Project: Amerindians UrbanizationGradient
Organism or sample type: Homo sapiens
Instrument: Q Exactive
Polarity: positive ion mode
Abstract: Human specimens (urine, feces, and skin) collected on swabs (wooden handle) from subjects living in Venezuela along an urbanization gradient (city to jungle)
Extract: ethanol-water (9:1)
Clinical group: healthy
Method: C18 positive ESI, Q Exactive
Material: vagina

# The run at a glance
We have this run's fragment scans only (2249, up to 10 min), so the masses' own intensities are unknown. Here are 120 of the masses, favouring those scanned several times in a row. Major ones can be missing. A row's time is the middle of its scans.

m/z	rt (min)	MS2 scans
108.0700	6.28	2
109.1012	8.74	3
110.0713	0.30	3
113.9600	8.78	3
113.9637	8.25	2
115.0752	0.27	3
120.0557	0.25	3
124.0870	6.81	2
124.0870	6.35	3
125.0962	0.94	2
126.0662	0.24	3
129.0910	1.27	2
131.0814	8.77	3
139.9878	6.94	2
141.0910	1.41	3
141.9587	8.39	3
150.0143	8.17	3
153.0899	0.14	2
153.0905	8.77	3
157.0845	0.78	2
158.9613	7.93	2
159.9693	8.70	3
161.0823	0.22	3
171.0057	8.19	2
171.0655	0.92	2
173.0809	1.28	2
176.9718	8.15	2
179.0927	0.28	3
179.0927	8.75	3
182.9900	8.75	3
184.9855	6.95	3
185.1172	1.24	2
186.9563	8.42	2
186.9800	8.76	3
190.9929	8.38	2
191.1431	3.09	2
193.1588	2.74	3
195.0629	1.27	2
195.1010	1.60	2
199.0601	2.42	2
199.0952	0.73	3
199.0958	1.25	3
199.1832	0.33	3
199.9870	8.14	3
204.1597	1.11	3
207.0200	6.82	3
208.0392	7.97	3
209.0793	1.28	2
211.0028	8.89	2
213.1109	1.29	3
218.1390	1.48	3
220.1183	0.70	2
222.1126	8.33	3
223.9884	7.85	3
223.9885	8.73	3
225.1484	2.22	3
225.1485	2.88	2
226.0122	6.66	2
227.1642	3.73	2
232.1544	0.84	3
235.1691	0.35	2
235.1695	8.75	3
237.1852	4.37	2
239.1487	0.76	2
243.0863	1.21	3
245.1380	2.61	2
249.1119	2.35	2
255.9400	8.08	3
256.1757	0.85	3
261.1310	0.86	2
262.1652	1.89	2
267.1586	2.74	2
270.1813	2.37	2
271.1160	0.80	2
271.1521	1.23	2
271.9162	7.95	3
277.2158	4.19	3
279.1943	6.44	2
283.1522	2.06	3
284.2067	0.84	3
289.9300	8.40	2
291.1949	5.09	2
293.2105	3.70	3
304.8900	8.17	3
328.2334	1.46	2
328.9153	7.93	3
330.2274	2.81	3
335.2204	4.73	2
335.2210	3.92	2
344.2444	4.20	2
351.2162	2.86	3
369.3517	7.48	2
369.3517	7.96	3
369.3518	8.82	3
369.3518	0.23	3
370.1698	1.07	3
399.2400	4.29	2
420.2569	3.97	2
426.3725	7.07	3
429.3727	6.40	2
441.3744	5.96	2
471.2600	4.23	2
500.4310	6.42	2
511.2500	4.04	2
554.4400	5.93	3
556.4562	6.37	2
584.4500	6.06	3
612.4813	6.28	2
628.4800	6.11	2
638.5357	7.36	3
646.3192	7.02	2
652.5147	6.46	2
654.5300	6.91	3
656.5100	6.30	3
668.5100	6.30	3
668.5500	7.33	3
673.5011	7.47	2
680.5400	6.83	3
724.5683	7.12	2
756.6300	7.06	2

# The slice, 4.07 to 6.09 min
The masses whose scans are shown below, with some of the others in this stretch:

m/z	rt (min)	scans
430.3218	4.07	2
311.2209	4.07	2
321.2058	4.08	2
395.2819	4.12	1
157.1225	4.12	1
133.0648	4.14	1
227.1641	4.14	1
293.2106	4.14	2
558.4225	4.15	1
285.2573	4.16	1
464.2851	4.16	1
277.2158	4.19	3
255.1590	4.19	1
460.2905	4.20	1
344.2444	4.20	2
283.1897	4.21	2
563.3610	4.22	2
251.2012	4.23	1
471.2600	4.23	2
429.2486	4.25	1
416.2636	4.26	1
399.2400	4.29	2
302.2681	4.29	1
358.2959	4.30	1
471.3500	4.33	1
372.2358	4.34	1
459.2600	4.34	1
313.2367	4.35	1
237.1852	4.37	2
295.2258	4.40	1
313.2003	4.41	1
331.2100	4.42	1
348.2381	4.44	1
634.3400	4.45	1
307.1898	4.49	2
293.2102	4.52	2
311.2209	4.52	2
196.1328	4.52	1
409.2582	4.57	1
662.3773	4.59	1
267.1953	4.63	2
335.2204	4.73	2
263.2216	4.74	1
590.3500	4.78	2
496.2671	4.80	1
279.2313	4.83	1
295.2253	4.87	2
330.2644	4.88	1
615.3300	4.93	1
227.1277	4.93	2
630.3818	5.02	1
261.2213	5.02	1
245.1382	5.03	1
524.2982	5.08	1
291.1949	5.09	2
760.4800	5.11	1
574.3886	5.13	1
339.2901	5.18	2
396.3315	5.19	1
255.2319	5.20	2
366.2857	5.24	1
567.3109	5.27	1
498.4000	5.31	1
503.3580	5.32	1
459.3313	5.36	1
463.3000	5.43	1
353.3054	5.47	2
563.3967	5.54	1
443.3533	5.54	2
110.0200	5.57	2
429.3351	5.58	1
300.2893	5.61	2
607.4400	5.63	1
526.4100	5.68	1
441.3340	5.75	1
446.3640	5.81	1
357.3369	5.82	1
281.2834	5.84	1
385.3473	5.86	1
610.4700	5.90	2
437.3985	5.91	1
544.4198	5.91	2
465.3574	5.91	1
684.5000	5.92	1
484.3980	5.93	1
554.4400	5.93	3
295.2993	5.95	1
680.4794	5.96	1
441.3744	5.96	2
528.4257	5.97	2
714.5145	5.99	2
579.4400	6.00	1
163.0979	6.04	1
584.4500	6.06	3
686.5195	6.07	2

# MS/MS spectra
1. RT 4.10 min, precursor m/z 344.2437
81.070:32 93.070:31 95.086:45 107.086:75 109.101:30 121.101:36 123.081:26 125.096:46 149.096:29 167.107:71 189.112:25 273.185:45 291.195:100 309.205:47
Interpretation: Likely formula C18H30O5 ([M+NH4]+, ion C18H34NO5+). (p = 0.97).
Peak formulas, by exact mass:
  309.205 C18H29O4+ loss of H2O + NH3
  291.195 C18H27O3+ loss of 2 H2O + NH3
  273.185 C18H25O2+
  189.112 C9H17O4+ loss of C9H17NO
  167.107 C10H15O2+ loss of C8H19NO3
  109.101 C8H13+
  107.086 C8H11+
  95.086 C7H11+
  93.070 C7H9+
  81.070 C6H9+

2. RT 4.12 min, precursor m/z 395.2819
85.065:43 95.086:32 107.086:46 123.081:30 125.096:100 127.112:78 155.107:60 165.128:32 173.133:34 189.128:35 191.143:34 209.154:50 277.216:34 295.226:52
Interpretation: The ion is C23H39O5+. (p = 0.98).
Peak formulas, by exact mass:
  295.226 C18H31O3+ loss of C5H8O2
  277.216 C18H29O2+ loss of C5H10O3
  209.154 C13H21O2+ loss of C10H18O3
  191.143 C13H19O+
  189.128 C13H17O+
  173.133 C13H17+
  165.128 C11H17O+
  155.107 C9H15O2+
  127.112 C8H15O+
  107.086 C8H11+
  95.086 C7H11+
  85.065 C5H9O+

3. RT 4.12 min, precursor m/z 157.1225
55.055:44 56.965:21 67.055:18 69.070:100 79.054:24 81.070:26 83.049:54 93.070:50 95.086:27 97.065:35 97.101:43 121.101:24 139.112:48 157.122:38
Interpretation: Likely formula C9H16O2 ([M+H]+, ion C9H17O2+). (p = 0.96).
Peak formulas, by exact mass:
  157.122 C9H17O2+ (precursor)
  139.112 C9H15O+ loss of H2O
  97.101 C7H13+ loss of C2H4O2
  97.065 C6H9O+ loss of C3H8O
  95.086 C7H11+ loss of C2H6O2
  93.070 C7H9+
  83.049 C5H7O+ loss of C4H10O
  81.070 C6H9+ loss of C3H8O2
  79.054 C6H7+
  69.070 C5H9+ loss of C4H8O2
  67.055 C5H7+ loss of C4H10O2
  55.055 C4H7+ loss of C5H10O2

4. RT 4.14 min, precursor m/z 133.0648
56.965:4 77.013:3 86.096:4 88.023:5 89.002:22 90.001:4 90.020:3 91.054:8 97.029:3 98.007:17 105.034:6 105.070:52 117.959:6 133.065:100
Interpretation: The ion is C9H9O+. (p = 0.99).
Peak formulas, by exact mass:
  133.065 C9H9O+ (precursor)
  105.070 C8H9+ loss of CO
  105.034 C7H5O+ loss of C2H4
  91.054 C7H7+ loss of C2H2O

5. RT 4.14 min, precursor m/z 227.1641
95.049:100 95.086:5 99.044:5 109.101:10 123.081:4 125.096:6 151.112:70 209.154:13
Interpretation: The ion is C13H23O3+. (p = 1.00).
Peak formulas, by exact mass:
  209.154 C13H21O2+ loss of H2O
  151.112 C10H15O+ loss of C3H8O2
  109.101 C8H13+ loss of C5H10O3
  99.044 C5H7O2+ loss of C8H16O
  95.086 C7H11+ loss of C6H12O3
  95.049 C6H7O+ loss of C7H16O2

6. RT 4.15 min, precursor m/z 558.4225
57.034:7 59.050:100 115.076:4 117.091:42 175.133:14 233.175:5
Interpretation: [M+NH4]+ of C27H56O10: PPG (9), CC(O)COC(C)COC(C)COC(C)COC(C)COC(C)COC(C)COC(C)COC(C)CO. (p = 0.91). Likely class: Organooxygen compounds.
Peak formulas, by exact mass:
  233.175 C12H25O4+
  175.133 C9H19O3+
  117.091 C6H13O2+
  115.076 C6H11O2+
  59.050 C3H7O+
  57.034 C3H5O+
Chance of each structure for C27H56O10 [M+NH4]+:
  PPG (9), CC(O)COC(C)COC(C)COC(C)COC(C)COC(C)COC(C)COC(C)COC(C)CO (0.91)
  other (0.09)

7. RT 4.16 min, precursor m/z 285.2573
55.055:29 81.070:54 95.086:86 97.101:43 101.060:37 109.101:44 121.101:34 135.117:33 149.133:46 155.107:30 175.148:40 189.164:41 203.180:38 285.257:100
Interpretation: The ion is C21H33+. (p = 0.92).
Peak formulas, by exact mass:
  285.257 C21H33+ (precursor)
  203.180 C15H23+ loss of C6H10
  189.164 C14H21+ loss of C7H12
  175.148 C13H19+ loss of C8H14
  149.133 C11H17+ loss of C10H16
  109.101 C8H13+ loss of C13H20
  97.101 C7H13+ loss of C14H20
  95.086 C7H11+ loss of C14H22
  81.070 C6H9+
  55.055 C4H7+

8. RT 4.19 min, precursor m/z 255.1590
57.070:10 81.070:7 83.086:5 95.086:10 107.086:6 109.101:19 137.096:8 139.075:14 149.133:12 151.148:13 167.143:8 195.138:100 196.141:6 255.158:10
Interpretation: The ion is C14H23O4+. (p = 0.99).
Peak formulas, by exact mass:
  255.158 C14H23O4+ (precursor)
  195.138 C12H19O2+ loss of C2H4O2
  167.143 C11H19O+ loss of C3H4O3
  151.148 C11H19+ loss of C3H4O4
  149.133 C11H17+ loss of C3H6O4
  139.075 C8H11O2+ loss of C6H12O2
  137.096 C9H13O+ loss of C5H10O3
  109.101 C8H13+ loss of C6H10O4
  107.086 C8H11+ loss of C6H12O4
  95.086 C7H11+ loss of C7H12O4
  83.086 C6H11+ loss of C8H12O4
  81.070 C6H9+ loss of C8H14O4
  57.070 C4H9+ loss of C10H14O4

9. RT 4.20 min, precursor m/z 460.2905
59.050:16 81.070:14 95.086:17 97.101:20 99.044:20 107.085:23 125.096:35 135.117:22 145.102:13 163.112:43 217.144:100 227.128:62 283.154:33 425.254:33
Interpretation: Likely formula C23H38O8 ([M+NH4]+, ion C23H42NO8+). (p = 0.99).
Peak formulas, by exact mass:
  425.254 C23H37O7+ loss of H2O + NH3
  283.154 C15H23O5+ loss of C8H19NO3
  227.128 C12H19O4+
  217.144 C11H21O4+
  163.112 C11H15O+
  145.102 C11H13+
  107.085 C8H11+
  99.044 C5H7O2+
  97.101 C7H13+
  95.086 C7H11+
  81.070 C6H9+
  59.050 C3H7O+

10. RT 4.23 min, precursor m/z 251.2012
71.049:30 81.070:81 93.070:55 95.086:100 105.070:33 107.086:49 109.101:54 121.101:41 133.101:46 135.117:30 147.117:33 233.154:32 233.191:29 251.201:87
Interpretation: The ion is C16H27O2+. (p = 1.00). Likely class: Fatty Acyls.
Peak formulas, by exact mass:
  251.201 C16H27O2+ (precursor)
  233.191 C16H25O+ loss of H2O
  147.117 C11H15+ loss of C5H12O2
  109.101 C8H13+ loss of C8H14O2
  107.086 C8H11+ loss of C8H16O2
  105.070 C8H9+ loss of C8H18O2
  95.086 C7H11+ loss of C9H16O2
  93.070 C7H9+ loss of C9H18O2
  81.070 C6H9+ loss of C10H18O2
  71.049 C4H7O+ loss of C12H20O

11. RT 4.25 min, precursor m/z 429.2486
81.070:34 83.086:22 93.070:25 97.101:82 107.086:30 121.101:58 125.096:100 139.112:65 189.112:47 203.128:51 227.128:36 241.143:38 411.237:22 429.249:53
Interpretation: The ion is C22H37O8+. (p = 0.98).
Peak formulas, by exact mass:
  429.249 C22H37O8+ (precursor)
  411.237 C22H35O7+ loss of H2O
  241.143 C13H21O4+ loss of C9H16O4
  227.128 C12H19O4+
  203.128 C10H19O4+
  189.112 C9H17O4+
  139.112 C9H15O+
  107.086 C8H11+
  97.101 C7H13+
  93.070 C7H9+
  83.086 C6H11+
  81.070 C6H9+

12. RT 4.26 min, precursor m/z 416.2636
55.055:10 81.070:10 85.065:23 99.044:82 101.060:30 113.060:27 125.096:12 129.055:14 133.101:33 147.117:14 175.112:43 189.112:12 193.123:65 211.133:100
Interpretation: Likely formula C21H34O7 ([M+NH4]+, ion C21H38NO7+). (p = 0.97).
Peak formulas, by exact mass:
  211.133 C12H19O3+
  193.123 C12H17O2+
  189.112 C9H17O4+
  175.112 C12H15O+
  147.117 C11H15+
  129.055 C6H9O3+
  113.060 C6H9O2+
  101.060 C5H9O2+
  99.044 C5H7O2+
  85.065 C5H9O+
  81.070 C6H9+
  55.055 C4H7+

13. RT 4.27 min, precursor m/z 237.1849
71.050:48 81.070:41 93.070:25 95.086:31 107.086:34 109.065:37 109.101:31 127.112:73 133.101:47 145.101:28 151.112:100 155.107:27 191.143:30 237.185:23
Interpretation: The ion is C15H25O2+. (p = 1.00).
Peak formulas, by exact mass:
  237.185 C15H25O2+ (precursor)
  191.143 C13H19O+ loss of C2H6O
  155.107 C9H15O2+ loss of C6H10
  151.112 C10H15O+ loss of C5H10O
  127.112 C8H15O+ loss of C7H10O
  109.101 C8H13+ loss of C7H12O2
  109.065 C7H9O+ loss of C8H16O
  107.086 C8H11+ loss of C7H14O2
  95.086 C7H11+ loss of C8H14O2
  93.070 C7H9+ loss of C8H16O2
  81.070 C6H9+ loss of C9H16O2
  71.050 C4H7O+ loss of C11H18O

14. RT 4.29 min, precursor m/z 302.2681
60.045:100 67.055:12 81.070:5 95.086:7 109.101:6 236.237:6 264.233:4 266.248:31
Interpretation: Likely formula C17H35NO3 ([M+H]+, ion C17H36NO3+). (p = 0.99).
Peak formulas, by exact mass:
  266.248 C17H32NO+ loss of 2 H2O
  236.237 C16H30N+
  109.101 C8H13+
  95.086 C7H11+
  81.070 C6H9+
  67.055 C5H7+
  60.045 C2H6NO+

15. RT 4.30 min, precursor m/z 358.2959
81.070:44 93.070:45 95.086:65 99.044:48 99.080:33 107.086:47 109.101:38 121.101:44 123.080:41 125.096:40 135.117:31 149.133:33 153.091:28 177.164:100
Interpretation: Likely formula C20H36O4 ([M+NH4]+, ion C20H40NO4+). (p = 0.77).
Peak formulas, by exact mass:
  177.164 C13H21+
  153.091 C9H13O2+
  149.133 C11H17+
  109.101 C8H13+
  107.086 C8H11+
  99.080 C6H11O+
  99.044 C5H7O2+
  95.086 C7H11+
  93.070 C7H9+
  81.070 C6H9+

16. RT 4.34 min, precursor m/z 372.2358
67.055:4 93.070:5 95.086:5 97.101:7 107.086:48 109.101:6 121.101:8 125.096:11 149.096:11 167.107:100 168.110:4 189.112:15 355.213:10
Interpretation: Likely formula C19H30O6 ([M+NH4]+, ion C19H34NO6+). (p = 0.93).
Peak formulas, by exact mass:
  355.213 C19H31O6+ loss of NH3
  189.112 C9H17O4+ loss of C10H17NO2
  167.107 C10H15O2+
  109.101 C8H13+
  107.086 C8H11+
  97.101 C7H13+
  95.086 C7H11+
  93.070 C7H9+
  67.055 C5H7+

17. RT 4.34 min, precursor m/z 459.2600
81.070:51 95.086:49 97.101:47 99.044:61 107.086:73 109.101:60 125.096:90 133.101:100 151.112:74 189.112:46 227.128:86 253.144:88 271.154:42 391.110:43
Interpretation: The ion is C23H39O9+. (p = 0.96).
Peak formulas, by exact mass:
  271.154 C14H23O5+ loss of C9H16O4
  253.144 C14H21O4+
  227.128 C12H19O4+
  189.112 C9H17O4+
  151.112 C10H15O+
  109.101 C8H13+
  107.086 C8H11+
  99.044 C5H7O2+
  97.101 C7H13+
  95.086 C7H11+
  81.070 C6H9+

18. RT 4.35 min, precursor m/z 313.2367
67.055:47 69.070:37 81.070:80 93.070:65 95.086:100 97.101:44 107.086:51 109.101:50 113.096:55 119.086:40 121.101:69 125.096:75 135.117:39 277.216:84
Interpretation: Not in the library, but it fragments like FA 18:3;O offset by +18.0106 = +H2O. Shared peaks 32, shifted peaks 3. That gives C18H33O4+. Probably water added: a hydrated form, or a less dehydrated ion of the same compound; the site is not known. The scaffold is a hypothesis.
Peak formulas, by exact mass:
  277.216 C18H29O2+ loss of 2 H2O
  119.086 C9H11+
  113.096 C7H13O+
  109.101 C8H13+
  107.086 C8H11+
  97.101 C7H13+
  95.086 C7H11+
  93.070 C7H9+
  81.070 C6H9+
  69.070 C5H9+
  67.055 C5H7+

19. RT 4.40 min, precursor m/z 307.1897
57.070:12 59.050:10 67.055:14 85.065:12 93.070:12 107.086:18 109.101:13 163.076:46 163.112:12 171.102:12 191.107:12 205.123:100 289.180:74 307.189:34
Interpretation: The ion is C18H27O4+. (p = 1.00).
Peak formulas, by exact mass:
  307.189 C18H27O4+ (precursor)
  289.180 C18H25O3+ loss of H2O
  205.123 C13H17O2+ loss of C5H10O2
  191.107 C12H15O2+ loss of C6H12O2
  171.102 C9H15O3+ loss of C9H12O
  163.112 C11H15O+ loss of C7H12O3
  163.076 C10H11O2+ loss of C8H16O2
  109.101 C8H13+ loss of C10H14O4
  107.086 C8H11+
  93.070 C7H9+
  85.065 C5H9O+
  67.055 C5H7+
  59.050 C3H7O+
  57.070 C4H9+

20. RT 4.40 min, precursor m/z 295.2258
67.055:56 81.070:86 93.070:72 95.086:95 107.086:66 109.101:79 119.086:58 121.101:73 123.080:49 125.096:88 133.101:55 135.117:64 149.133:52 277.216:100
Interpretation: The ion is C18H31O3+. (p = 1.00).
Peak formulas, by exact mass:
  277.216 C18H29O2+ loss of H2O
  149.133 C11H17+ loss of C7H14O3
  119.086 C9H11+ loss of C9H20O3
  109.101 C8H13+ loss of C10H18O3
  107.086 C8H11+ loss of C10H20O3
  95.086 C7H11+
  93.070 C7H9+
  81.070 C6H9+
  67.055 C5H7+

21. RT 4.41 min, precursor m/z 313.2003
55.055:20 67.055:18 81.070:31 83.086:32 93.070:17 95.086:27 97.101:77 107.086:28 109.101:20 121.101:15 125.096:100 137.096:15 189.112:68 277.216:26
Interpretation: Ion formula probably C17H29O5+. (p = 0.88).
Peak formulas, by exact mass:
  189.112 C9H17O4+ loss of C8H12O
  137.096 C9H13O+ loss of C8H16O4
  109.101 C8H13+
  107.086 C8H11+
  97.101 C7H13+
  95.086 C7H11+
  93.070 C7H9+
  83.086 C6H11+
  81.070 C6H9+
  67.055 C5H7+
  55.055 C4H7+

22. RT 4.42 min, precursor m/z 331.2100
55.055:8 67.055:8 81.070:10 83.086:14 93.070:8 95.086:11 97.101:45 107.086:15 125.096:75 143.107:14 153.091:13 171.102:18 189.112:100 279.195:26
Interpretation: Likely formula C17H30O6 ([M+H]+, ion C17H31O6+). (p = 0.95).
Peak formulas, by exact mass:
  189.112 C9H17O4+ loss of C8H14O2
  171.102 C9H15O3+ loss of C8H16O3
  153.091 C9H13O2+ loss of C8H18O4
  143.107 C8H15O2+ loss of C9H16O4
  107.086 C8H11+
  97.101 C7H13+
  95.086 C7H11+
  93.070 C7H9+
  83.086 C6H11+
  81.070 C6H9+
  67.055 C5H7+
  55.055 C4H7+
Chance of each structure for C17H30O6 [M+H]+:
  O=C(O)CCCCCCCOC(=O)CCCCCCCC(=O)O (in silico) (0.10)
  other (0.90)

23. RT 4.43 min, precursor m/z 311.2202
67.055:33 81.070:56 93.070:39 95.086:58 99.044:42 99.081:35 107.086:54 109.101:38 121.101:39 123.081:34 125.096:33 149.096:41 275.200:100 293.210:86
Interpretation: The ion is C18H31O4+. (p = 1.00).
Peak formulas, by exact mass:
  293.210 C18H29O3+ loss of H2O
  275.200 C18H27O2+ loss of 2 H2O
  109.101 C8H13+
  107.086 C8H11+
  99.081 C6H11O+
  99.044 C5H7O2+
  95.086 C7H11+
  93.070 C7H9+
  81.070 C6H9+
  67.055 C5H7+

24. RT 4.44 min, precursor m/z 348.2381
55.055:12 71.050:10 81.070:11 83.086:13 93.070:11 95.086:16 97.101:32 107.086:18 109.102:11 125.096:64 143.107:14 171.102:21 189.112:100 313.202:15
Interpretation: Likely formula C17H30O6 ([M+NH4]+, ion C17H34NO6+). (p = 0.92).
Peak formulas, by exact mass:
  313.202 C17H29O5+ loss of H2O + NH3
  189.112 C9H17O4+ loss of C8H17NO2
  171.102 C9H15O3+ loss of C8H19NO3
  143.107 C8H15O2+
  109.102 C8H13+
  107.086 C8H11+
  97.101 C7H13+
  95.086 C7H11+
  93.070 C7H9+
  83.086 C6H11+
  81.070 C6H9+
  71.050 C4H7O+
  55.055 C4H7+

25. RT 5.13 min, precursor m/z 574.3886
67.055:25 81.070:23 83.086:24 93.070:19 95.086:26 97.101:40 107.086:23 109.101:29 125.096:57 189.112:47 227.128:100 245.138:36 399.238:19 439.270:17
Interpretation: By mass alone: 109.101 C8H13+, 107.086 C8H11+, 97.101 C7H13+, 95.086 C7H11+, 93.070 C7H9+, 83.086 C6H11+, 81.070 C6H9+, 67.055 C5H7+. Ranked ion formulas (unconfirmed): C30H57NO7P+, score 0.27. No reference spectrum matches.

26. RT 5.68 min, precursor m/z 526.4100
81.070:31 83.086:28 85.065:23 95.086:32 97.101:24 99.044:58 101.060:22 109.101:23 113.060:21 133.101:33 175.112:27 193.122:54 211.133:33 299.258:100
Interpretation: The ion is C30H56NO6+. (p = 0.94).
Peak formulas, by exact mass:
  299.258 C18H35O3+
  211.133 C12H19O3+
  193.122 C12H17O2+
  175.112 C12H15O+
  113.060 C6H9O2+
  109.101 C8H13+
  101.060 C5H9O2+
  99.044 C5H7O2+
  97.101 C7H13+
  95.086 C7H11+
  85.065 C5H9O+
  83.086 C6H11+
  81.070 C6H9+

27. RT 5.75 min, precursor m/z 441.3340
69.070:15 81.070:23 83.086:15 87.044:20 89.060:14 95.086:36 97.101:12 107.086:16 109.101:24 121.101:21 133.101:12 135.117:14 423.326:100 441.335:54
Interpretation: Likely formula C29H44O3 ([M+H]+, ion C29H45O3+). (p = 0.84).
Peak formulas, by exact mass:
  441.335 C29H45O3+ (precursor)
  423.326 C29H43O2+ loss of H2O
  109.101 C8H13+
  107.086 C8H11+
  97.101 C7H13+
  95.086 C7H11+
  87.044 C4H7O2+
  83.086 C6H11+
  81.070 C6H9+
  69.070 C5H9+

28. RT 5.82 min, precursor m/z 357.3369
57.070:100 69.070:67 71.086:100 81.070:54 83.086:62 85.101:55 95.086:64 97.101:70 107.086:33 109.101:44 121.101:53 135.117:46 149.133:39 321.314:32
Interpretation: Likely formula C22H44O3 ([M+H]+, ion C22H45O3+). (p = 0.99). Likely class: Fatty Acyls.
Peak formulas, by exact mass:
  321.314 C22H41O+ loss of 2 H2O
  149.133 C11H17+
  109.101 C8H13+
  107.086 C8H11+
  97.101 C7H13+
  95.086 C7H11+
  85.101 C6H13+
  83.086 C6H11+
  81.070 C6H9+
  71.086 C5H11+
  69.070 C5H9+
  57.070 C4H9+

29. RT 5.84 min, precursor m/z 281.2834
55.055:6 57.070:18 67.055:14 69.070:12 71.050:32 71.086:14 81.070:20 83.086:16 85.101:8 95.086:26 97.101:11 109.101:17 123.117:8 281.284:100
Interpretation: The ion is C19H37O+. (p = 1.00).
Peak formulas, by exact mass:
  281.284 C19H37O+ (precursor)
  123.117 C9H15+ loss of C10H22O
  109.101 C8H13+ loss of C11H24O
  97.101 C7H13+ loss of C12H24O
  95.086 C7H11+ loss of C12H26O
  85.101 C6H13+ loss of C13H24O
  83.086 C6H11+ loss of C13H26O
  81.070 C6H9+
  71.086 C5H11+
  71.050 C4H7O+
  69.070 C5H9+
  67.055 C5H7+
  57.070 C4H9+
  55.055 C4H7+

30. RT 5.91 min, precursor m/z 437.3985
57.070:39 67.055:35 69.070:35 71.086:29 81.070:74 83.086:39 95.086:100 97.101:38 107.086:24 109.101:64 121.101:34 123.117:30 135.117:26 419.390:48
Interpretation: The ion is C28H53O3+. (p = 0.97). Likely class: Fatty Acyls.
Peak formulas, by exact mass:
  419.390 C28H51O2+ loss of H2O
  123.117 C9H15+
  109.101 C8H13+
  107.086 C8H11+
  97.101 C7H13+
  95.086 C7H11+
  83.086 C6H11+
  81.070 C6H9+
  71.086 C5H11+
  69.070 C5H9+
  67.055 C5H7+
  57.070 C4H9+

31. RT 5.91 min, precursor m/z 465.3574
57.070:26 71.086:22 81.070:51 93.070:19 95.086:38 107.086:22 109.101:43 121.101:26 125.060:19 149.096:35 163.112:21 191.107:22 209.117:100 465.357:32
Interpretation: Ion formula probably C28H49O5+. May be an in-source fragment. (p = 0.74).
Peak formulas, by exact mass:
  465.357 C28H49O5+ (precursor)
  209.117 C12H17O3+
  191.107 C12H15O2+
  163.112 C11H15O+
  125.060 C7H9O2+
  109.101 C8H13+
  107.086 C8H11+
  95.086 C7H11+
  93.070 C7H9+
  81.070 C6H9+
  71.086 C5H11+
  57.070 C4H9+

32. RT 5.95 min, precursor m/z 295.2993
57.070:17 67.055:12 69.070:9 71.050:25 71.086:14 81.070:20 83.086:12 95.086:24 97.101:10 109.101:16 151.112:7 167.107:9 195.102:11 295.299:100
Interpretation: Ion formula probably C20H39O+. (p = 0.63).
Peak formulas, by exact mass:
  295.299 C20H39O+ (precursor)
  109.101 C8H13+ loss of C12H26O
  97.101 C7H13+ loss of C13H26O
  95.086 C7H11+
  83.086 C6H11+
  81.070 C6H9+
  71.086 C5H11+
  71.050 C4H7O+
  69.070 C5H9+
  67.055 C5H7+
  57.070 C4H9+

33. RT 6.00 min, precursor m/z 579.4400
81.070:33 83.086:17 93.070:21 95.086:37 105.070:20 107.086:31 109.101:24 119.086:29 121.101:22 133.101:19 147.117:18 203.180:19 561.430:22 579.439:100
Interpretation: The ion is C38H59O4+. A better scan would help confirm this. (p = 0.96).
Peak formulas, by exact mass:
  579.439 C38H59O4+ (precursor)
  561.430 C38H57O3+ loss of H2O
  203.180 C15H23+
  147.117 C11H15+
  119.086 C9H11+
  109.101 C8H13+
  107.086 C8H11+
  105.070 C8H9+
  95.086 C7H11+
  93.070 C7H9+
  83.086 C6H11+
  81.070 C6H9+

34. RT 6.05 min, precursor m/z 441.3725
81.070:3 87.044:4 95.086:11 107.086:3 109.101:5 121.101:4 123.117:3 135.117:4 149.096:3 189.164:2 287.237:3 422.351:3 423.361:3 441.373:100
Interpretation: Formula C30H48O2, ion [M+H]+. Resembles 11-oxo-alpha-amyrin (CC1CCC2(C)CCC3(C)C(=CC(=O)C4C5(C)CCC(O)C(C)(C)C5CCC43C)C2C1C) but not peak for peak; possibly an isomer. (Prenol lipids).
Peak formulas, by exact mass:
  441.373 C30H49O2+ (precursor)
  423.361 C30H47O+ loss of H2O
  287.237 C20H31O+ loss of C10H18O
  189.164 C14H21+
  123.117 C9H15+
  109.101 C8H13+
  107.086 C8H11+
  95.086 C7H11+
  81.070 C6H9+

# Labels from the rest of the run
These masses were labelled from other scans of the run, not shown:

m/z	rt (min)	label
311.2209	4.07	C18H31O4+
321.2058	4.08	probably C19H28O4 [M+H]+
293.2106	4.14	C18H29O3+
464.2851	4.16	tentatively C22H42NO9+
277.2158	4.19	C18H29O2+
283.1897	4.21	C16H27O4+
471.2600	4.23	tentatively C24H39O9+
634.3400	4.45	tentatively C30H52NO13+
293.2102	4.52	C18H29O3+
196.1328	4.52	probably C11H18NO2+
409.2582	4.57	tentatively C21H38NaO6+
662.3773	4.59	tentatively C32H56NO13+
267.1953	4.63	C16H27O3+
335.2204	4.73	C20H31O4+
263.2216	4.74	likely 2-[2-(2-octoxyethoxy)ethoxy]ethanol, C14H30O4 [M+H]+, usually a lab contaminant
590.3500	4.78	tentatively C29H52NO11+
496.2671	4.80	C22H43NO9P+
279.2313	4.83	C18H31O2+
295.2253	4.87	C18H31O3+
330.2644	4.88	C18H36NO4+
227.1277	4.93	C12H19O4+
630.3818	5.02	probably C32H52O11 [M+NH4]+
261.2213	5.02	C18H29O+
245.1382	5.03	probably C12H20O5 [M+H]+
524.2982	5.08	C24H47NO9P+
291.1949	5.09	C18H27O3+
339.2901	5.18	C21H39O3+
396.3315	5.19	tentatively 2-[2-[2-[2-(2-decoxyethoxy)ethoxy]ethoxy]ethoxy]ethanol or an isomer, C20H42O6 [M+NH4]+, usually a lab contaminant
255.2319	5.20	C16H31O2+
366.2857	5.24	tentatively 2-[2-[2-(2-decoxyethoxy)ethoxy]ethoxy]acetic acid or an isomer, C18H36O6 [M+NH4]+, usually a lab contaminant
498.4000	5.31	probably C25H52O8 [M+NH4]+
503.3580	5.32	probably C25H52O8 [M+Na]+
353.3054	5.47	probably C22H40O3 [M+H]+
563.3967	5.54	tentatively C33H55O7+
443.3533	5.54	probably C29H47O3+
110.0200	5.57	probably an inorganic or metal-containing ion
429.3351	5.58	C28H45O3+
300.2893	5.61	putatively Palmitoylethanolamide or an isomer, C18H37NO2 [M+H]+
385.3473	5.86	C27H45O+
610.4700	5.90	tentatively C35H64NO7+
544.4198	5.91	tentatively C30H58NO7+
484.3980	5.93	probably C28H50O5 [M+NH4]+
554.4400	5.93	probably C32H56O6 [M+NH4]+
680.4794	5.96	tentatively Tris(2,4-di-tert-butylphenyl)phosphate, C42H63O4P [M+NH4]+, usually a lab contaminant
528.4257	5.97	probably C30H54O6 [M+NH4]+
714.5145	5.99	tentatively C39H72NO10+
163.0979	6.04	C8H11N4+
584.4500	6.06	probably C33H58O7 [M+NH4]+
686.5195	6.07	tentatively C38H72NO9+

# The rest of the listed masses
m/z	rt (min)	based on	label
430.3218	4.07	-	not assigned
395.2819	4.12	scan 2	C23H39O5+
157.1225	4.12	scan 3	probably C9H16O2 [M+H]+
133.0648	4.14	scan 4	C9H9O+
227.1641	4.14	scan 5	C13H23O3+
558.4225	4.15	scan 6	PPG (9), C27H56O10 [M+NH4]+, usually a lab contaminant
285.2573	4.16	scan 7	C21H33+
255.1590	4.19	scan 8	C14H23O4+
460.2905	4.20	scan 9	probably C23H38O8 [M+NH4]+
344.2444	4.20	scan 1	probably C18H30O5 [M+NH4]+
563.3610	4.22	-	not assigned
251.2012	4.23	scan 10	C16H27O2+
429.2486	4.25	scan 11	C22H37O8+
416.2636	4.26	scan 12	probably C21H34O7 [M+NH4]+
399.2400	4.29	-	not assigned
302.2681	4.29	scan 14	probably C17H35NO3 [M+H]+
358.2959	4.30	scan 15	probably C20H36O4 [M+NH4]+
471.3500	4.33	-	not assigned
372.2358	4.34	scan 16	probably C19H30O6 [M+NH4]+
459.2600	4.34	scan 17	C23H39O9+
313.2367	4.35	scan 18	C18H33O4+
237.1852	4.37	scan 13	C15H25O2+
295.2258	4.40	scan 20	C18H31O3+
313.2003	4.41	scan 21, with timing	probably [M+H-H2O]+ of the molecule that gives 331.2100 (C17H30O6)
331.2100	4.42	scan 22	probably C17H30O6 [M+H]+
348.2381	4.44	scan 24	probably C17H30O6 [M+NH4]+
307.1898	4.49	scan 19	C18H27O4+
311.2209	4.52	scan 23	C18H31O4+
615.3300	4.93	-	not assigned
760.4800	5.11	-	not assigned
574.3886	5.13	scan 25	not assigned
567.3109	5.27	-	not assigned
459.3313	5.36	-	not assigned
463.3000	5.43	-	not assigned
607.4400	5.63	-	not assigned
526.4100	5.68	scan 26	C30H56NO6+
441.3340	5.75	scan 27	probably C29H44O3 [M+H]+
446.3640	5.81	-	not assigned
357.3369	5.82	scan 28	probably C22H44O3 [M+H]+
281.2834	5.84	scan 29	C19H37O+
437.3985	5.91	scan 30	C28H53O3+
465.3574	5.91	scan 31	tentatively C28H49O5+
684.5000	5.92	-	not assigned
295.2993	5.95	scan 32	tentatively C20H39O+
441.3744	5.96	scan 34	tentatively 11-oxo-alpha-amyrin or an isomer, C30H48O2 [M+H]+
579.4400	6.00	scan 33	probably C38H59O4+

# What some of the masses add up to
- At 4.42 min, 2 masses probably come from one molecule, C17H30O6: 331.2100 [M+H]+ and 313.2003 [M+H-H2O]+.